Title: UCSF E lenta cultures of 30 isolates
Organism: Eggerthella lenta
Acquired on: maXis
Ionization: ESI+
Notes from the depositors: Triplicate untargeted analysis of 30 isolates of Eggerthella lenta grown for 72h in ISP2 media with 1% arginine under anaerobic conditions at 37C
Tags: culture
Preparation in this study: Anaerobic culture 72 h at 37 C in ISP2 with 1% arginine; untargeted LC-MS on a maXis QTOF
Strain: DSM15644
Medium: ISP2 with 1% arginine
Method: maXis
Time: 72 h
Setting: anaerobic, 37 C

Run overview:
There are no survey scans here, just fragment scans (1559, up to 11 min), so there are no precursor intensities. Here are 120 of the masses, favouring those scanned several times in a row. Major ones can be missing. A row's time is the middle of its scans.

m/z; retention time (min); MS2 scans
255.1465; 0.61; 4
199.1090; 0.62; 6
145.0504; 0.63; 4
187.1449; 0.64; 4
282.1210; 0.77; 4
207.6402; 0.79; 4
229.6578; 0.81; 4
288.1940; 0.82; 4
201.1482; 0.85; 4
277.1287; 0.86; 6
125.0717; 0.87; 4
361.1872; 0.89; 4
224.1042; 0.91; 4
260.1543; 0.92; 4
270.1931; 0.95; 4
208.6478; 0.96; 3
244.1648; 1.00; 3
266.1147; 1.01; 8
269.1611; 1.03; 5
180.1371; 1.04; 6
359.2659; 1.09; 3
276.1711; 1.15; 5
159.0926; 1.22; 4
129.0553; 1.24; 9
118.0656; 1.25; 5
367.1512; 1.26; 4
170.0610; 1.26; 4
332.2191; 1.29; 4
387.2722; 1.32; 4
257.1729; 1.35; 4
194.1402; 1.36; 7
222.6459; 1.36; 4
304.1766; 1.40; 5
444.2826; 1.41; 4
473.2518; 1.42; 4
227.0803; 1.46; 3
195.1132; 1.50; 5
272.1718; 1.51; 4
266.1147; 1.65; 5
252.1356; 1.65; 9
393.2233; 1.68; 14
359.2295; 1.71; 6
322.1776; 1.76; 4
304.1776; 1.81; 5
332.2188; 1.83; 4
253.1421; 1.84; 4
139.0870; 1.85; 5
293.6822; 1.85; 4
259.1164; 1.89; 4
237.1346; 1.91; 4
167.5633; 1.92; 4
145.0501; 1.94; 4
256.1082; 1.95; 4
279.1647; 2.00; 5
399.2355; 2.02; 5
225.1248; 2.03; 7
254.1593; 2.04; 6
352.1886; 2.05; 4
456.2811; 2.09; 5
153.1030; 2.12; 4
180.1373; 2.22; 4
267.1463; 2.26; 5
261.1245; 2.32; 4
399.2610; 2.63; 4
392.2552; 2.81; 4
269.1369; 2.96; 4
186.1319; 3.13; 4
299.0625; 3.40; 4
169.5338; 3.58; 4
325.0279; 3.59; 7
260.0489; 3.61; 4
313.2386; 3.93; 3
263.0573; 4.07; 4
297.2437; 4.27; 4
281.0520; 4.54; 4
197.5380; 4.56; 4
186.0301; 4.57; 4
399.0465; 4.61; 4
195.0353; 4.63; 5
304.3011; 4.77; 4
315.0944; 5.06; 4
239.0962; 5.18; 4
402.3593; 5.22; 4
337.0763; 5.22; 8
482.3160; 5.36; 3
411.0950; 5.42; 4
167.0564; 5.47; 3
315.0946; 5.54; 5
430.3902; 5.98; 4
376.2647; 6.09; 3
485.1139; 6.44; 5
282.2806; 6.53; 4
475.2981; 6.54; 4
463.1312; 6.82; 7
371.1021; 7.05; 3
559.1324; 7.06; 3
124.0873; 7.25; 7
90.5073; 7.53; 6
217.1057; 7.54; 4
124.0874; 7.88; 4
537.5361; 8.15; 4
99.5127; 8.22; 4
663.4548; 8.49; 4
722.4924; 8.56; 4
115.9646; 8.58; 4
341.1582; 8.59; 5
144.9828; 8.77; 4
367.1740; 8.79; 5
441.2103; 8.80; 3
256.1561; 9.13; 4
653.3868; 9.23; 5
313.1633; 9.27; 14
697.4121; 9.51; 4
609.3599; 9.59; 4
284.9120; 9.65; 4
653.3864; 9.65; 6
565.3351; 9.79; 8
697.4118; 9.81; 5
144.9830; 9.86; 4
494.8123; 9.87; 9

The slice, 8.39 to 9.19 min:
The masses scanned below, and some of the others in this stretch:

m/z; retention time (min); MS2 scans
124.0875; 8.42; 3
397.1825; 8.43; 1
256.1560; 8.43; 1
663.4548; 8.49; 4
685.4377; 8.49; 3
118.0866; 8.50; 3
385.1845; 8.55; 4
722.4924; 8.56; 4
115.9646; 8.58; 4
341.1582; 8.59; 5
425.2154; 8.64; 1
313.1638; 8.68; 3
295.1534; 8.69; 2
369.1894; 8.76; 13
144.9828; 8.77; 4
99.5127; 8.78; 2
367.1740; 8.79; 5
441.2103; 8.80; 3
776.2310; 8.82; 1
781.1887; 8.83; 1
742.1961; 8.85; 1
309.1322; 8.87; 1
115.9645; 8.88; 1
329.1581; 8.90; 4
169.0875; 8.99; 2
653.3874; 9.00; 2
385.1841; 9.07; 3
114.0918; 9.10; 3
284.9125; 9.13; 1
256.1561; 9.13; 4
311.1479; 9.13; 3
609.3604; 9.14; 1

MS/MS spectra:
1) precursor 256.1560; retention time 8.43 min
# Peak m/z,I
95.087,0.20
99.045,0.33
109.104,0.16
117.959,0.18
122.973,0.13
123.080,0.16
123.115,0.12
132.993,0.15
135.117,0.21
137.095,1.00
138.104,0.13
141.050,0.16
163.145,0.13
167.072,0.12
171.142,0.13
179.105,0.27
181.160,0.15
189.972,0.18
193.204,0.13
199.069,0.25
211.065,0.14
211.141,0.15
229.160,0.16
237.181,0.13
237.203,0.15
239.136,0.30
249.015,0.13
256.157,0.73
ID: Small ions: 135.117 C10H15+.

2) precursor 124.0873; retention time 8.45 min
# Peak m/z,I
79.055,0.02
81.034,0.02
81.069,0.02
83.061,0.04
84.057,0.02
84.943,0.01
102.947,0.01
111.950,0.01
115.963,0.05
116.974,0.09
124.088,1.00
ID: Tentative composition C6H10N3+.

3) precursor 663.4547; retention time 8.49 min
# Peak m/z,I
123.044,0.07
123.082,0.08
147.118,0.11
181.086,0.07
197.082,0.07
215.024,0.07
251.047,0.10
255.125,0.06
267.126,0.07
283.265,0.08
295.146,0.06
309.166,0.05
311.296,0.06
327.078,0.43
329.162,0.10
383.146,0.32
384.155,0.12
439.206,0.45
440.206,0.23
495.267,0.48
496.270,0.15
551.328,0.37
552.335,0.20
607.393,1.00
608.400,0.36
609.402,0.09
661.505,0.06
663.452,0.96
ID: [M+H]+ of C42H63O4P. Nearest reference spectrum Tris(2,4-di-tert-butylphenyl)phosphate, CC(C)(C)c1ccc(OP(=O)(Oc2ccc(C(C)(C)C)cc2C(C)(C)C)Oc2ccc(C(C)(C)C)cc2C(C)(C)C)c(C(C)(C)C)c1; the fit is partial, so an isomer is as likely. Compound class: Organic phosphoric acids and derivatives.
Peak formulas, by exact mass:
- 327.078 = C18H16O4P+
- 439.206 = C26H32O4P+
- 495.267 = C30H40O4P+
- 551.328 = C34H48O4P+
- 552.335 = C34H49O4P+•
- 607.393 = C38H56O4P+ loss of C4H8
- 608.400 = C38H57O4P+•
- 663.452 = precursor

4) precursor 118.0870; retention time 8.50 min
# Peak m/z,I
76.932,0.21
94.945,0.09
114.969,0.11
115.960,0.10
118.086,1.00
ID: Tentative composition C5H12NO2+.

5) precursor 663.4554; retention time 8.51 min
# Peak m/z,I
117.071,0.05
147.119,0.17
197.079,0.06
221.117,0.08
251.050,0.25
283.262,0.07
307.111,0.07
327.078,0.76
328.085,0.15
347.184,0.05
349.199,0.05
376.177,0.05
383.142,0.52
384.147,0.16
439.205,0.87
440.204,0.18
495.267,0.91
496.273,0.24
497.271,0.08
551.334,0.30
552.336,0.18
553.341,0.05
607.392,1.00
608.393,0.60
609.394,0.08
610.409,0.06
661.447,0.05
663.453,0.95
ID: Tentative: Tris(2,4-di-tert-butylphenyl)phosphate (C42H63O4P, [M+H]+), CC(C)(C)c1ccc(OP(=O)(Oc2ccc(C(C)(C)C)cc2C(C)(C)C)Oc2ccc(C(C)(C)C)cc2C(C)(C)C)c(C(C)(C)C)c1, or a close isomer. Belongs to Organic acids and derivatives > Organic phosphoric acids and derivatives.
Peak formulas, by exact mass:
- 327.078 = C18H16O4P+
- 328.085 = C18H17O4P+•
- 383.142 = C22H24O4P+
- 439.205 = C26H32O4P+
- 495.267 = C30H40O4P+
- 552.336 = C34H49O4P+•
- 607.392 = C38H56O4P+ loss of C4H8

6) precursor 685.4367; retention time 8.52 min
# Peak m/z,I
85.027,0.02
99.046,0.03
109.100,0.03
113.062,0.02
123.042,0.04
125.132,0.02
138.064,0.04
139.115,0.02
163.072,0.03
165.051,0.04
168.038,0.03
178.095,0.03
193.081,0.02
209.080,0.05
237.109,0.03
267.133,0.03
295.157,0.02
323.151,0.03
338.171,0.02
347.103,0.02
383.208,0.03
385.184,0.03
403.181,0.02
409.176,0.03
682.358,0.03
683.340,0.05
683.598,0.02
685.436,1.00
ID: Comes out with scan 3, and the two masses fit one molecule, C42H63O4P, as [M+H]+ there and [M+Na]+ here. That would make the ion C42H63NaO4P+.

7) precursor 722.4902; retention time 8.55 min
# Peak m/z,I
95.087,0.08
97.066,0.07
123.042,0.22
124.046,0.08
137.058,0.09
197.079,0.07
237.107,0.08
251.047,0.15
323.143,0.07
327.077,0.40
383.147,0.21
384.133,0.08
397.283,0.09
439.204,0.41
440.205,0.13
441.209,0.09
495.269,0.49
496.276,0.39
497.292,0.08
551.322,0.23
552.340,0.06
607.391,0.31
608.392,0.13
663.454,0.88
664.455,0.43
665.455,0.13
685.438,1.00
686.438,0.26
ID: Tentative composition C44H69NO5P+. (p = 0.58).
Peak formulas, by exact mass:
- 95.087 = C7H11+
- 251.047 = C12H12O4P+
- 327.077 = C18H16O4P+
- 439.204 = C26H32O4P+
- 495.269 = C30H40O4P+
- 496.276 = C30H41O4P+•
- 607.391 = C38H56O4P+
- 663.454 = C42H64O4P+ loss of C2H5NO
- 665.455 = C41H64NO4P+•

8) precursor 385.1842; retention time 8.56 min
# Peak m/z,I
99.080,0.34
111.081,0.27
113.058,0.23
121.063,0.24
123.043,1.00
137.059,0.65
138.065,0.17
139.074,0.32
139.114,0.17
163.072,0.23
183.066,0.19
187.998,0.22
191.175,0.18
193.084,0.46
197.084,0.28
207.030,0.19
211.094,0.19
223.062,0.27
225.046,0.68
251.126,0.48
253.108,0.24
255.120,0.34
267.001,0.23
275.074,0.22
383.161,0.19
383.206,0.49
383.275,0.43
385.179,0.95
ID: Small ions: 111.081 C7H11O+.

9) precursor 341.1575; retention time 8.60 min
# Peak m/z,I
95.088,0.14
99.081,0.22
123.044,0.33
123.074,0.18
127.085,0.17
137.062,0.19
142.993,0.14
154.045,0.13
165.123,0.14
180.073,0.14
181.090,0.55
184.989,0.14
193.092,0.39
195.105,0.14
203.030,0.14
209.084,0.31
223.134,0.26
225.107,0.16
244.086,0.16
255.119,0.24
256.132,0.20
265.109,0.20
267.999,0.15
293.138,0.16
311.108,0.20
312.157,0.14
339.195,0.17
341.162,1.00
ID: Small ions: 165.123 C6H17N2O3+.

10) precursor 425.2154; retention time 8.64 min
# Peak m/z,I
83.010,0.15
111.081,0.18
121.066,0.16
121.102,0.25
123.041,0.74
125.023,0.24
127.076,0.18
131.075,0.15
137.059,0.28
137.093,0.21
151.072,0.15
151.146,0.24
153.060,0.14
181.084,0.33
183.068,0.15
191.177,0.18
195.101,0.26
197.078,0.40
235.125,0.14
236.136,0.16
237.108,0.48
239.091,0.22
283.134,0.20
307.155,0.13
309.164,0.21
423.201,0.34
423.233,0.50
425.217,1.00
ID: Tentative composition C20H34NaO8+. The call may need more than this one scan. (p = 0.63).
Peak formulas, by exact mass:
- 83.010 = C2H4NaO2+
- 111.081 = C7H11O+
- 121.066 = C8H9O+
- 121.102 = C9H13+
- 125.023 = C6H5O3+
- 127.076 = C7H11O2+
- 137.059 = C8H9O2+
- 137.093 = C7H14NaO+
- 181.084 = C8H14NaO3+
- 195.101 = C11H15O3+
- 197.078 = C8H14NaO4+
- 239.091 = C12H15O5+
- 283.134 = C18H19O3+
- 307.155 = C17H23O5+
- 425.217 = precursor

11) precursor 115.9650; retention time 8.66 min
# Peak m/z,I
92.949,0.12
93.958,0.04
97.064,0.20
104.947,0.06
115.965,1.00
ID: Likely inorganic or metal-containing ion. (p = 0.65)

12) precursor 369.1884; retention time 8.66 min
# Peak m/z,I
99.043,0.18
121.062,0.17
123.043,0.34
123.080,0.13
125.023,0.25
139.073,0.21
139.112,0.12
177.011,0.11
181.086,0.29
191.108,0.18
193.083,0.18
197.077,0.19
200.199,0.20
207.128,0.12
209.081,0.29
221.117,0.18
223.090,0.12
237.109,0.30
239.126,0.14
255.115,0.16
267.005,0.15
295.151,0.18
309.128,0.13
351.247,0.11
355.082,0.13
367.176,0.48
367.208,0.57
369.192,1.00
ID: Unknown.

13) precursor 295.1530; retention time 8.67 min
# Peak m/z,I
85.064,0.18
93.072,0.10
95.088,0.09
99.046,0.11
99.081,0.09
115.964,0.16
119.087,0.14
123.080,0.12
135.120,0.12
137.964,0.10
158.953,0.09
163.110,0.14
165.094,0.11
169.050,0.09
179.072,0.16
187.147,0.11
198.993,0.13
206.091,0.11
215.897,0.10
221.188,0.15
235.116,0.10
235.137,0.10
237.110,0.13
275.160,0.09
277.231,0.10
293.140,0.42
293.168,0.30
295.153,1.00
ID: Losses from the precursor: C5H8O4 to 163.110. Small ions: 119.087 C9H11+, 99.081 C6H11O+.

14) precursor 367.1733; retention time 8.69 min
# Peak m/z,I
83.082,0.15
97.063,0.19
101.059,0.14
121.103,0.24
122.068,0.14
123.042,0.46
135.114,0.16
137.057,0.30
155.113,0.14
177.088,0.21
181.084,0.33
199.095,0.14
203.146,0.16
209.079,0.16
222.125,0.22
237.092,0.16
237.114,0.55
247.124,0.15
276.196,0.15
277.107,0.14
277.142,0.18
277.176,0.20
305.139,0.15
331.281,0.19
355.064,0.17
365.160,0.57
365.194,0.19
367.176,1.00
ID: Tentative composition C17H28NaO7+. The call may need more than this one scan.

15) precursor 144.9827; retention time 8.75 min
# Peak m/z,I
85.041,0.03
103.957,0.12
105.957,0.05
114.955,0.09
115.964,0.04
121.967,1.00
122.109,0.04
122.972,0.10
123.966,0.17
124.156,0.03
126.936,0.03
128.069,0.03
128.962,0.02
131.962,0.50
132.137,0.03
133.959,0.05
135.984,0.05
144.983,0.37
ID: Likely inorganic or metal-containing ion. (p = 0.80)

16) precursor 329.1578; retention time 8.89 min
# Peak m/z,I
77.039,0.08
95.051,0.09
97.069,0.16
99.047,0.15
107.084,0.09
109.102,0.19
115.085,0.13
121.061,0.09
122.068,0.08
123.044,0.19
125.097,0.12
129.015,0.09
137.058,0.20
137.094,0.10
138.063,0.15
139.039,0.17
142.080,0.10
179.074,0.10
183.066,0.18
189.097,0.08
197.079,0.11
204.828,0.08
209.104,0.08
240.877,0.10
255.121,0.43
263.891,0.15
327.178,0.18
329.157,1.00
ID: Small ions: 125.097 C8H13O+, 109.102 C8H13+, 77.039 C6H5+.

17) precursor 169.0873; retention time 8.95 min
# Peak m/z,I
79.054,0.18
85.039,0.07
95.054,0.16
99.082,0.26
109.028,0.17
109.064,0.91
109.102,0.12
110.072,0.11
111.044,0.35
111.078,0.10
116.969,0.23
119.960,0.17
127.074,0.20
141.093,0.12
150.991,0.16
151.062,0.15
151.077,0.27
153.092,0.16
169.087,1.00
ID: Ion formula C9H13O3+; adduct and structure open. This scan alone may not settle the call.

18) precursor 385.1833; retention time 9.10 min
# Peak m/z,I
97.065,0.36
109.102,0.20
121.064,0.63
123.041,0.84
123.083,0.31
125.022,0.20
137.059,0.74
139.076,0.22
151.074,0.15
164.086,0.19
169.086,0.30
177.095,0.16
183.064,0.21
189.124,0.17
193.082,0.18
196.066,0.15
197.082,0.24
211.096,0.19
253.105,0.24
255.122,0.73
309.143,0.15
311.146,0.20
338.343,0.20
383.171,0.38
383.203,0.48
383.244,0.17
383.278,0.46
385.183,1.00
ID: Unknown.

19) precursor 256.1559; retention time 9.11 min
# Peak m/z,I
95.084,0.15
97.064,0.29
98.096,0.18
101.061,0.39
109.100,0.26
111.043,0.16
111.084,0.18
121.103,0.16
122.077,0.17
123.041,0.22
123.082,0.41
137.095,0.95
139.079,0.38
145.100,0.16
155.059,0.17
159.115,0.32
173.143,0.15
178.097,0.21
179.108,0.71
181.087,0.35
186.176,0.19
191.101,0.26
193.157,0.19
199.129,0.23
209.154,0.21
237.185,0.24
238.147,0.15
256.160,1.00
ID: Tentative formulas, best first: C13H22NO4+, score 0.65. Top candidate: [M+H]+ of C13H21NO4. Under C13H22NO4+: assigned product ions: 181.087 C10H13O3+, 179.108 C11H15O2+, 137.095 C9H13O+, 123.082 C8H11O+, 98.096 C6H12N+, 97.064 C6H9O+.

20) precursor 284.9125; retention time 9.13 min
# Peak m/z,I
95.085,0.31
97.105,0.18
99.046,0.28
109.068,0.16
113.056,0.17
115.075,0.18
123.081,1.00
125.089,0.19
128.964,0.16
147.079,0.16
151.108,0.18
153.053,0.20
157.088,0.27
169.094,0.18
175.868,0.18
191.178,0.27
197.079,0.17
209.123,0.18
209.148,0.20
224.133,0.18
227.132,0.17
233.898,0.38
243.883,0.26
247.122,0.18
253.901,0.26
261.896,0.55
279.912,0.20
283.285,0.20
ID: Unknown.

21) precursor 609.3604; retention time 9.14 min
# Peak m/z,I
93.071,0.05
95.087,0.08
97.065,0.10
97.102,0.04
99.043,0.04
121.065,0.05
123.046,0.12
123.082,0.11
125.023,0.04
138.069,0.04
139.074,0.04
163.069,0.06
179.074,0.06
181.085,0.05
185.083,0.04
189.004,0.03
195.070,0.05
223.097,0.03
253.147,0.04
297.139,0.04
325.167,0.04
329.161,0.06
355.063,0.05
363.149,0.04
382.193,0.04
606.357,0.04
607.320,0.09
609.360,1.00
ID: Small ions: 93.071 C7H9+.

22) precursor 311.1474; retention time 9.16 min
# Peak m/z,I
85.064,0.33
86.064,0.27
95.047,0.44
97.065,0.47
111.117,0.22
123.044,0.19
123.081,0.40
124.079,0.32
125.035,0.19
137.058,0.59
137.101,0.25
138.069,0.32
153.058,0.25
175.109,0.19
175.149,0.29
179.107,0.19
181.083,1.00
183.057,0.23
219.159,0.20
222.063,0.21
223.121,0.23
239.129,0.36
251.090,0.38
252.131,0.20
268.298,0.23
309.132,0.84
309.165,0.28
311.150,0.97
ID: Small ions: 123.081 C8H11O+, 111.117 C8H15+.

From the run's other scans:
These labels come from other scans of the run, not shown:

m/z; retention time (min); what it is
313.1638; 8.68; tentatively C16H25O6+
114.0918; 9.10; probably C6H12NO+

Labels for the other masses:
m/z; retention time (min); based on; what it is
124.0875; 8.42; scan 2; tentatively C6H10N3+
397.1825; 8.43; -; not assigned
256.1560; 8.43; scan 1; not assigned
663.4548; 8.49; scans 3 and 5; tentatively Tris(2,4-di-tert-butylphenyl)phosphate or an isomer, C42H63O4P [M+H]+, usually a lab contaminant
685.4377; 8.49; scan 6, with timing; probably [M+Na]+ of the molecule that gives 663.4548 (tentatively Tris(2,4-di-tert-butylphenyl)phosphate or an isomer), usually a lab contaminant
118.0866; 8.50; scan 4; tentatively C5H12NO2+
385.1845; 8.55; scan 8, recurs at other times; not assigned (perhaps background, or a peak's tail)
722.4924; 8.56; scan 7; tentatively C44H69NO5P+
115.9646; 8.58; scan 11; probably an inorganic or metal-containing ion
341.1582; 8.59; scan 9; not assigned
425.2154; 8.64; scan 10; tentatively C20H34NaO8+
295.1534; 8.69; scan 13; not assigned
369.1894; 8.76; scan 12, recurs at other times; not assigned (perhaps background, or a peak's tail)
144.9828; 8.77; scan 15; probably an inorganic or metal-containing ion
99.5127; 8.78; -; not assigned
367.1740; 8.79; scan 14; tentatively C17H28NaO7+
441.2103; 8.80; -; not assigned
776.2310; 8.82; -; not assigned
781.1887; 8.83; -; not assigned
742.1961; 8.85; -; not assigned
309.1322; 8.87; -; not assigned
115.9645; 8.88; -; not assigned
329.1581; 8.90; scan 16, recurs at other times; not assigned (perhaps background, or a peak's tail)
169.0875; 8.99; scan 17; probably C9H13O3+
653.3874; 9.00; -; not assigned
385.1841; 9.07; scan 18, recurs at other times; not assigned (perhaps background, or a peak's tail)
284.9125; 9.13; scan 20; not assigned
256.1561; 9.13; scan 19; not assigned
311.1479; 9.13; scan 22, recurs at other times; not assigned (perhaps background, or a peak's tail)
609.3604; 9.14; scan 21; not assigned

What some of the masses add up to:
- At 8.49 min, 2 masses probably come from one molecule, tentatively Tris(2,4-di-tert-butylphenyl)phosphate or an isomer (C42H63O4P), usually a lab contaminant: 663.4548 [M+H]+ and 685.4377 [M+Na]+.